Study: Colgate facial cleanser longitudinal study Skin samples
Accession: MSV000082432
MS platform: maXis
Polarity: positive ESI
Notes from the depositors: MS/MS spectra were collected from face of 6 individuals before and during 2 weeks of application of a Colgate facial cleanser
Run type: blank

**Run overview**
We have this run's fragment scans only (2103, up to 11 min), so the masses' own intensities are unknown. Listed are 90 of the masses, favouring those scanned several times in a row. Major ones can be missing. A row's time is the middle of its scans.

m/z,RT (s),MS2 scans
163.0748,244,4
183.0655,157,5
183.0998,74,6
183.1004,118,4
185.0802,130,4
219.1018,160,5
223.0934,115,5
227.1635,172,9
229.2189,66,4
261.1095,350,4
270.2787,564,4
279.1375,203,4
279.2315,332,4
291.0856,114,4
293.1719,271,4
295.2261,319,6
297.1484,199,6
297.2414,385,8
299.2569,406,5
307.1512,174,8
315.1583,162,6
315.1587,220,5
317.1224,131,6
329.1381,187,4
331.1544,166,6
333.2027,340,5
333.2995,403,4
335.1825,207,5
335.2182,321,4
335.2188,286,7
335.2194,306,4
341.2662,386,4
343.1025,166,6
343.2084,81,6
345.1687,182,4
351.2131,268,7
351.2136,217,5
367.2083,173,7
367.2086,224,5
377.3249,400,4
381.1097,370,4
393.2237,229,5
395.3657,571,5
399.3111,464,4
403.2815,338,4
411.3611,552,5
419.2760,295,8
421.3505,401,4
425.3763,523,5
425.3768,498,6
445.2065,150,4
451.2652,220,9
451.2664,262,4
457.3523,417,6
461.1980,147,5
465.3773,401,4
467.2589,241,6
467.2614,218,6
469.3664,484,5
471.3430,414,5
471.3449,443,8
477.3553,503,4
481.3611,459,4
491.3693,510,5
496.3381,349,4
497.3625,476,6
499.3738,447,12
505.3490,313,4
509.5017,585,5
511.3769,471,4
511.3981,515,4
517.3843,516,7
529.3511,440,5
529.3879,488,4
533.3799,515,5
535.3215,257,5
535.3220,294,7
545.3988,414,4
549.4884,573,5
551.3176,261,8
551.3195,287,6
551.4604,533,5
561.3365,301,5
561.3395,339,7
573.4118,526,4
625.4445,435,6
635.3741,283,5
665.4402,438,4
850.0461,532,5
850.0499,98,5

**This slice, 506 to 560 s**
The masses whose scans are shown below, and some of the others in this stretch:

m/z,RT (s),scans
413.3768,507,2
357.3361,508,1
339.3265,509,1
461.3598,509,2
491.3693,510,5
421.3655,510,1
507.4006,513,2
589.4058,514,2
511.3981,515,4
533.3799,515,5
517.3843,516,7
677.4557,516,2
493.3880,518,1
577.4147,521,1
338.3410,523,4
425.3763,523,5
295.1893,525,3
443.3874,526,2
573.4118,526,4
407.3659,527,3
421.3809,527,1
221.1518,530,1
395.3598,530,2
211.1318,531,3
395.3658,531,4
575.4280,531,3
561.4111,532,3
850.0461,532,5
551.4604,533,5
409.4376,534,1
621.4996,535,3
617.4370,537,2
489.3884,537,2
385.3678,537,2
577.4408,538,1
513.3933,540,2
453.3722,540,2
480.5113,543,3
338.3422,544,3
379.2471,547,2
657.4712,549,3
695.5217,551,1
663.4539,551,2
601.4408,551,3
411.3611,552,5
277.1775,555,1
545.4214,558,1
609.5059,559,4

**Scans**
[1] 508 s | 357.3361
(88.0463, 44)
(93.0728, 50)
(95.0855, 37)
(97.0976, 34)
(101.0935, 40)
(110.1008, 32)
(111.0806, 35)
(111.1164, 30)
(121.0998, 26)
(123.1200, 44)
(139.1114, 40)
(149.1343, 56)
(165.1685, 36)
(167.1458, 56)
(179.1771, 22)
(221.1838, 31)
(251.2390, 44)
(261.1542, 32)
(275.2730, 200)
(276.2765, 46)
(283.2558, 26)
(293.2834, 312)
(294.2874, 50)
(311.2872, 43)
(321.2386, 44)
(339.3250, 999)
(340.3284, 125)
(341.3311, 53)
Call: Ion C22H45O3+, likely [M+H]+ of C22H44O3; structure open. (p = 0.79).
Peak assignments:
- 339.3250: C22H43O2+ (H2O lost)
- 293.2834: C20H37O+
- 275.2730: C20H35+
- 139.1114: C9H15O+

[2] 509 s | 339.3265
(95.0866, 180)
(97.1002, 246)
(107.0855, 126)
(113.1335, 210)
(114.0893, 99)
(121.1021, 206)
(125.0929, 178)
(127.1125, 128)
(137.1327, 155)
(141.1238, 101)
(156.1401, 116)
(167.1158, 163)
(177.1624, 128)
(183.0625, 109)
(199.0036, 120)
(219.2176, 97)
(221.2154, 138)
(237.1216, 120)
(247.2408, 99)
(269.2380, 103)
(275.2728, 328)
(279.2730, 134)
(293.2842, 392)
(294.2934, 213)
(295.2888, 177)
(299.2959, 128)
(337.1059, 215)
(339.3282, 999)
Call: Tentative composition C22H43O2+.

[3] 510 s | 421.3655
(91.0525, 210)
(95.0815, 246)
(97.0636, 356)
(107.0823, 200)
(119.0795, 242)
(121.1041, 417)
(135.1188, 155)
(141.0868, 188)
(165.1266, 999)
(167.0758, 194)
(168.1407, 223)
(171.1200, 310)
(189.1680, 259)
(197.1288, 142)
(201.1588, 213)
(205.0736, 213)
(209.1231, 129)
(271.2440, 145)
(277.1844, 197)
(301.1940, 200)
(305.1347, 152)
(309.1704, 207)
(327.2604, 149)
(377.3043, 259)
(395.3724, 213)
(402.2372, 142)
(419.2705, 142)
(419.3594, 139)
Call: Tentative composition C27H49O3+. Much of the strong signal is not assigned to this ion.

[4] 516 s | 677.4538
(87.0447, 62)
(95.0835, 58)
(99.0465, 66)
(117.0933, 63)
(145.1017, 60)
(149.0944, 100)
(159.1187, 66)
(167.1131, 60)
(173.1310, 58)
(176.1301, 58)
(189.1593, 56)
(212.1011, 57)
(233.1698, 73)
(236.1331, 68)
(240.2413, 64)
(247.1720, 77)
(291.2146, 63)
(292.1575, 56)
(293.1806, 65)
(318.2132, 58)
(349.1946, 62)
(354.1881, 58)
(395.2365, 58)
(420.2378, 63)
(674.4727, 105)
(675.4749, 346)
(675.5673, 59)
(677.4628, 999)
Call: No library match. No confident formula. Fragments with one fitting formula: 145.1017 C11H13+, 87.0447 C4H7O2+.

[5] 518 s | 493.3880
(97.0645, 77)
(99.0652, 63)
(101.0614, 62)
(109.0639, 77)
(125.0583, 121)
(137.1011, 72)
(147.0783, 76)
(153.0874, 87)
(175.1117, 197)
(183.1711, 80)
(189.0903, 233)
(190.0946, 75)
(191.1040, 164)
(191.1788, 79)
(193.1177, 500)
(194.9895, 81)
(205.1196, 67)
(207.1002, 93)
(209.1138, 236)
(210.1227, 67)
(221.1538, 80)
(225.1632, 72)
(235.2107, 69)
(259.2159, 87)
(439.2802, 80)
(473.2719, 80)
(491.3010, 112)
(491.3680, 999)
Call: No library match. No confident formula. Fragments with one fitting formula: 99.0652 C3H7N4+.

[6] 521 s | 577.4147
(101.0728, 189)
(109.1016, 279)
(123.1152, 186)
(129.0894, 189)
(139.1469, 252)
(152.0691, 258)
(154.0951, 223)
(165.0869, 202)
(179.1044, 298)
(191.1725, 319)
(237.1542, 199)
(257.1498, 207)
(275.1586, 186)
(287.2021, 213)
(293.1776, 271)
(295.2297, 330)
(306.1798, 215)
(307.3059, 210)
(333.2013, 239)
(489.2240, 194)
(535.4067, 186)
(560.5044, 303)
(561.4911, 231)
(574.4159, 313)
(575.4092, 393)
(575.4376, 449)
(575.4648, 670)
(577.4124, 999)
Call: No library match. No confident formula. Mass differences fit C2H2O to 535.4067. Fragments with one fitting formula: 139.1469 C10H19+, 109.1016 C8H13+.

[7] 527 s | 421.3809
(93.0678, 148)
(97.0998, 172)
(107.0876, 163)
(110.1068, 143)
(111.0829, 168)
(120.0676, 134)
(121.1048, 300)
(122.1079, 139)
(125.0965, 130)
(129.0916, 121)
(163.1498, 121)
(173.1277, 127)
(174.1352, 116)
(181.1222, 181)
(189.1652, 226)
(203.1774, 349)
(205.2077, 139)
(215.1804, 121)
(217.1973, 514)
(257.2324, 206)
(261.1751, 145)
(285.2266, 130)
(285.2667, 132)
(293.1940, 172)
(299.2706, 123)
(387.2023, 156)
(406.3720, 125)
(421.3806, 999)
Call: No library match. No confident formula. Fragments with one fitting formula: 129.0916 C7H13O2+, 97.0998 C7H13+.

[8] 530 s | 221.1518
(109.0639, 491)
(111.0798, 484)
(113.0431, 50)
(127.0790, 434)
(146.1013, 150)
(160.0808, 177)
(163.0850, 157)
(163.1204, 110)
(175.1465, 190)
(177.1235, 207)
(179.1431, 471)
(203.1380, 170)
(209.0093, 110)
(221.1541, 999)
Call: The ion at 111.0798 would be the monomer if this is a proton-bound dimer. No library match. Candidate ion formulas, none certain: C14H21O2+ 0.69. Under C14H21O2+: fragments: 179.1431 C12H19O+, 175.1465 C13H19+, 111.0798 C7H11O+, 109.0639 C7H9O+. Mass differences fit CH2O2 to 175.1465.

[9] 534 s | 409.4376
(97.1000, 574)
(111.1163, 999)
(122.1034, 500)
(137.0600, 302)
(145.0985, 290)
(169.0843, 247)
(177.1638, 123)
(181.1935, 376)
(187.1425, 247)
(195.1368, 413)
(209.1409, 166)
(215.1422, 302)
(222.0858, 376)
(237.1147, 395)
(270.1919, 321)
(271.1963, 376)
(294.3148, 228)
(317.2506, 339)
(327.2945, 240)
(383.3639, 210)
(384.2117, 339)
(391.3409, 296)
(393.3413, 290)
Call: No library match. No confident formula. Fragments with one fitting formula: 111.1163 C8H15+, 97.1000 C7H13+.

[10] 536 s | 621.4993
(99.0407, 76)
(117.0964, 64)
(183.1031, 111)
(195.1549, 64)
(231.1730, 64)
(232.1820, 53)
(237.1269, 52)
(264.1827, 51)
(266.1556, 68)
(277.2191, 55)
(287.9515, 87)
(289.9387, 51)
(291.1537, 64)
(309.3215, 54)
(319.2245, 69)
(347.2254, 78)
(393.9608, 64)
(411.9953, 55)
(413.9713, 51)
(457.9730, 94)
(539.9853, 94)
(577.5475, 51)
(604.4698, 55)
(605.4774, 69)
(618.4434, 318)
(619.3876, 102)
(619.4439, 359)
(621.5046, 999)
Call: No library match. No confident formula. Mass differences fit NH3 to 604.4698.

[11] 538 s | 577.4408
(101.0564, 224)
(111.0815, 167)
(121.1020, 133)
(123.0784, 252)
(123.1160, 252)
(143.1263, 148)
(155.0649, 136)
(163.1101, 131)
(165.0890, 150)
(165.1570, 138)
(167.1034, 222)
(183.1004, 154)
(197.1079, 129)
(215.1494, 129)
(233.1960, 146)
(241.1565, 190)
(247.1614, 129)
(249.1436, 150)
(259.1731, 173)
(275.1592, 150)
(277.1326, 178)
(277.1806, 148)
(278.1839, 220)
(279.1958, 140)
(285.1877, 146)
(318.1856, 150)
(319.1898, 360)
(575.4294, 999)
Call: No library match. No confident formula. Fragments with one fitting formula: 121.1020 C9H13+, 111.0815 C7H11O+.

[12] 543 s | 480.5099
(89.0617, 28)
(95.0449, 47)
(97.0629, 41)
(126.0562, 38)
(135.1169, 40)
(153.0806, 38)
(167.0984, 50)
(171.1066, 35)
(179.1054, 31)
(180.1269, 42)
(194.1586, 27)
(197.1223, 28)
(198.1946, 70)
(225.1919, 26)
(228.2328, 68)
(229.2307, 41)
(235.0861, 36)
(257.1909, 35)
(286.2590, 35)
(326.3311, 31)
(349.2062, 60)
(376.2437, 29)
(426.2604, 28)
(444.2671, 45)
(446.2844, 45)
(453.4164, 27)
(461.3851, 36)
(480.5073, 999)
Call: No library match. No confident formula. Fragments with one fitting formula: 135.1169 C10H15+.

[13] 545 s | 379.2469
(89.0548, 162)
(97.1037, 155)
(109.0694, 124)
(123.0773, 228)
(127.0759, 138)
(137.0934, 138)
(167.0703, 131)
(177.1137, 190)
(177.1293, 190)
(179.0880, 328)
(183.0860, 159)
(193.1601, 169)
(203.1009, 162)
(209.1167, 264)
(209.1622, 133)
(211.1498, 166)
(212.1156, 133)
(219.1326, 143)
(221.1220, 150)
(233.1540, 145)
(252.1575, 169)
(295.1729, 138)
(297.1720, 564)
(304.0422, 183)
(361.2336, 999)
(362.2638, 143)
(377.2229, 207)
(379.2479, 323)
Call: Tentative composition C22H35O5+. A better scan would help confirm this. Much of the strong signal is not assigned to this ion.

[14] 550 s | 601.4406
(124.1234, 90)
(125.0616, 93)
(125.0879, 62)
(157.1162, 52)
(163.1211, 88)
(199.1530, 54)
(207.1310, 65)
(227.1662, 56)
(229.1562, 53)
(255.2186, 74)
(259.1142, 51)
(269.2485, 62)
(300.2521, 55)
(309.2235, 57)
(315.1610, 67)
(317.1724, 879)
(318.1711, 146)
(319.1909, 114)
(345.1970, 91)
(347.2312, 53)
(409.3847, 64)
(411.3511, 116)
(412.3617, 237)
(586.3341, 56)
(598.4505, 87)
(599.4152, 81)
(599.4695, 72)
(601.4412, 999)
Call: Tentative composition C37H61O6+. A better scan would help confirm this. (p = 0.56).
Peak assignments:
- 601.4412: C37H61O6+ (precursor)
- 409.3847: C30H49+
- 319.1909: C19H27O4+
- 317.1724: C19H25O4+
- 315.1610: C19H23O4+
- 269.2485: C17H33O2+

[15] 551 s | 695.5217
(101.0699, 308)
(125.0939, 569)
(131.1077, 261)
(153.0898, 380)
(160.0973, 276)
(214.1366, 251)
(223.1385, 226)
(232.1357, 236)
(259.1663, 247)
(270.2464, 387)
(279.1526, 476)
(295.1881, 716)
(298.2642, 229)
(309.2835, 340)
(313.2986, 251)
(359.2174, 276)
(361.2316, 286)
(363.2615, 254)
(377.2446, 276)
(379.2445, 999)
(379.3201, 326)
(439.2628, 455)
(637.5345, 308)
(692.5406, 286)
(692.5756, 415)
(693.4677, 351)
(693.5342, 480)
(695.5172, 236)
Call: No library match. No confident formula. Fragments with one fitting formula: 131.1077 C7H15O2+, 101.0699 C4H9N2O+.

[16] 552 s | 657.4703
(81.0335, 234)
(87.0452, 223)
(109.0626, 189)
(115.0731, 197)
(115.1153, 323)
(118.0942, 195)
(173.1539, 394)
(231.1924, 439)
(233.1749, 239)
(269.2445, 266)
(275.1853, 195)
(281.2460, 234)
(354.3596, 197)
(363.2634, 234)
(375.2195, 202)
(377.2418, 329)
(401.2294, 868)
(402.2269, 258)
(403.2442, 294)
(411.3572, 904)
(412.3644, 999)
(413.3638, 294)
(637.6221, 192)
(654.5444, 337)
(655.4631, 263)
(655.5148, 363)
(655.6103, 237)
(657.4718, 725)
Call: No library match. No confident formula. Fragments with one fitting formula: 87.0452 C4H7O2+.

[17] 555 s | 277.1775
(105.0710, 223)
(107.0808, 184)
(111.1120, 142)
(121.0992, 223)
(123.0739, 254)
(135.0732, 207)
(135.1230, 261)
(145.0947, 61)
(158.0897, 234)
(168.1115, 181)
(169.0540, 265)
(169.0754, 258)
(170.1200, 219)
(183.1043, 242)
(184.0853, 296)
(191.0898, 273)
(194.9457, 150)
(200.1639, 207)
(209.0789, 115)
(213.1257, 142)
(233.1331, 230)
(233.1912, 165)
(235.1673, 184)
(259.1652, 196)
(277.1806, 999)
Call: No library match. No confident formula. Mass differences fit C2H2O to 235.1673.

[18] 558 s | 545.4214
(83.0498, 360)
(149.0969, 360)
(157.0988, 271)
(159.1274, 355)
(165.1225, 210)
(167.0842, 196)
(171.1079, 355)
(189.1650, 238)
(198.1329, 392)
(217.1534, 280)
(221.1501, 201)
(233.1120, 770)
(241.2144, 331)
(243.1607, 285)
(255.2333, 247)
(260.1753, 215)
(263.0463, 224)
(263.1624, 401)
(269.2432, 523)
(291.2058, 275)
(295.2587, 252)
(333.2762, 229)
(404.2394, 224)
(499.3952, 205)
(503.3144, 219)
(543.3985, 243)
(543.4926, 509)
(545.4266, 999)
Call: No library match. No confident formula. Fragments with one fitting formula: 165.1225 C6H17N2O3+, 149.0969 C10H13O+, 83.0498 C5H7O+.

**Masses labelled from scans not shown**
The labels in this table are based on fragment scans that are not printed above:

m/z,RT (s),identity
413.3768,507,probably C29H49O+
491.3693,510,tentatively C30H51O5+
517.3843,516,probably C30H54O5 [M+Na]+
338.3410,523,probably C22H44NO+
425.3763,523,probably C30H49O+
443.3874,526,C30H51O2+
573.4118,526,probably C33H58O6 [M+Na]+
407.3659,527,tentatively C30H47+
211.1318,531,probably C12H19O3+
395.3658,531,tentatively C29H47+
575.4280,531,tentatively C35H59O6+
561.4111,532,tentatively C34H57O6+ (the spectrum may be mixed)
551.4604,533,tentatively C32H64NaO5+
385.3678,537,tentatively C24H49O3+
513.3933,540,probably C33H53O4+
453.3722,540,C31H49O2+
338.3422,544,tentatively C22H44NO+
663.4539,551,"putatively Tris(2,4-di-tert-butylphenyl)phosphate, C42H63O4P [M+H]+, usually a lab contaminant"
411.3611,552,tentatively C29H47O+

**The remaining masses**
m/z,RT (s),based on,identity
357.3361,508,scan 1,probably C22H44O3 [M+H]+
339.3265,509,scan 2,tentatively C22H43O2+
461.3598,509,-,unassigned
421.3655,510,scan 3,tentatively C27H49O3+ (the spectrum may be mixed)
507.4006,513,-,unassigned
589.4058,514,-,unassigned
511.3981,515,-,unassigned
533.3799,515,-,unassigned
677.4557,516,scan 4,unassigned
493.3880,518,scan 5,unassigned
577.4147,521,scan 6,unassigned
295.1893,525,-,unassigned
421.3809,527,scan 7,unassigned
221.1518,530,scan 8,unassigned
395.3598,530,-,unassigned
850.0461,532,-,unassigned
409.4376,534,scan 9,unassigned
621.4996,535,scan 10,unassigned
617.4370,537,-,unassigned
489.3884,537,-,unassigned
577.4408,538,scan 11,unassigned
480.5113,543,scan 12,unassigned
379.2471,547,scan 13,tentatively C22H35O5+ (the spectrum may be mixed)
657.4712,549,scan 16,unassigned
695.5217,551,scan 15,unassigned
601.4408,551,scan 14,tentatively C37H61O6+
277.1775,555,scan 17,unassigned
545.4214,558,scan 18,unassigned
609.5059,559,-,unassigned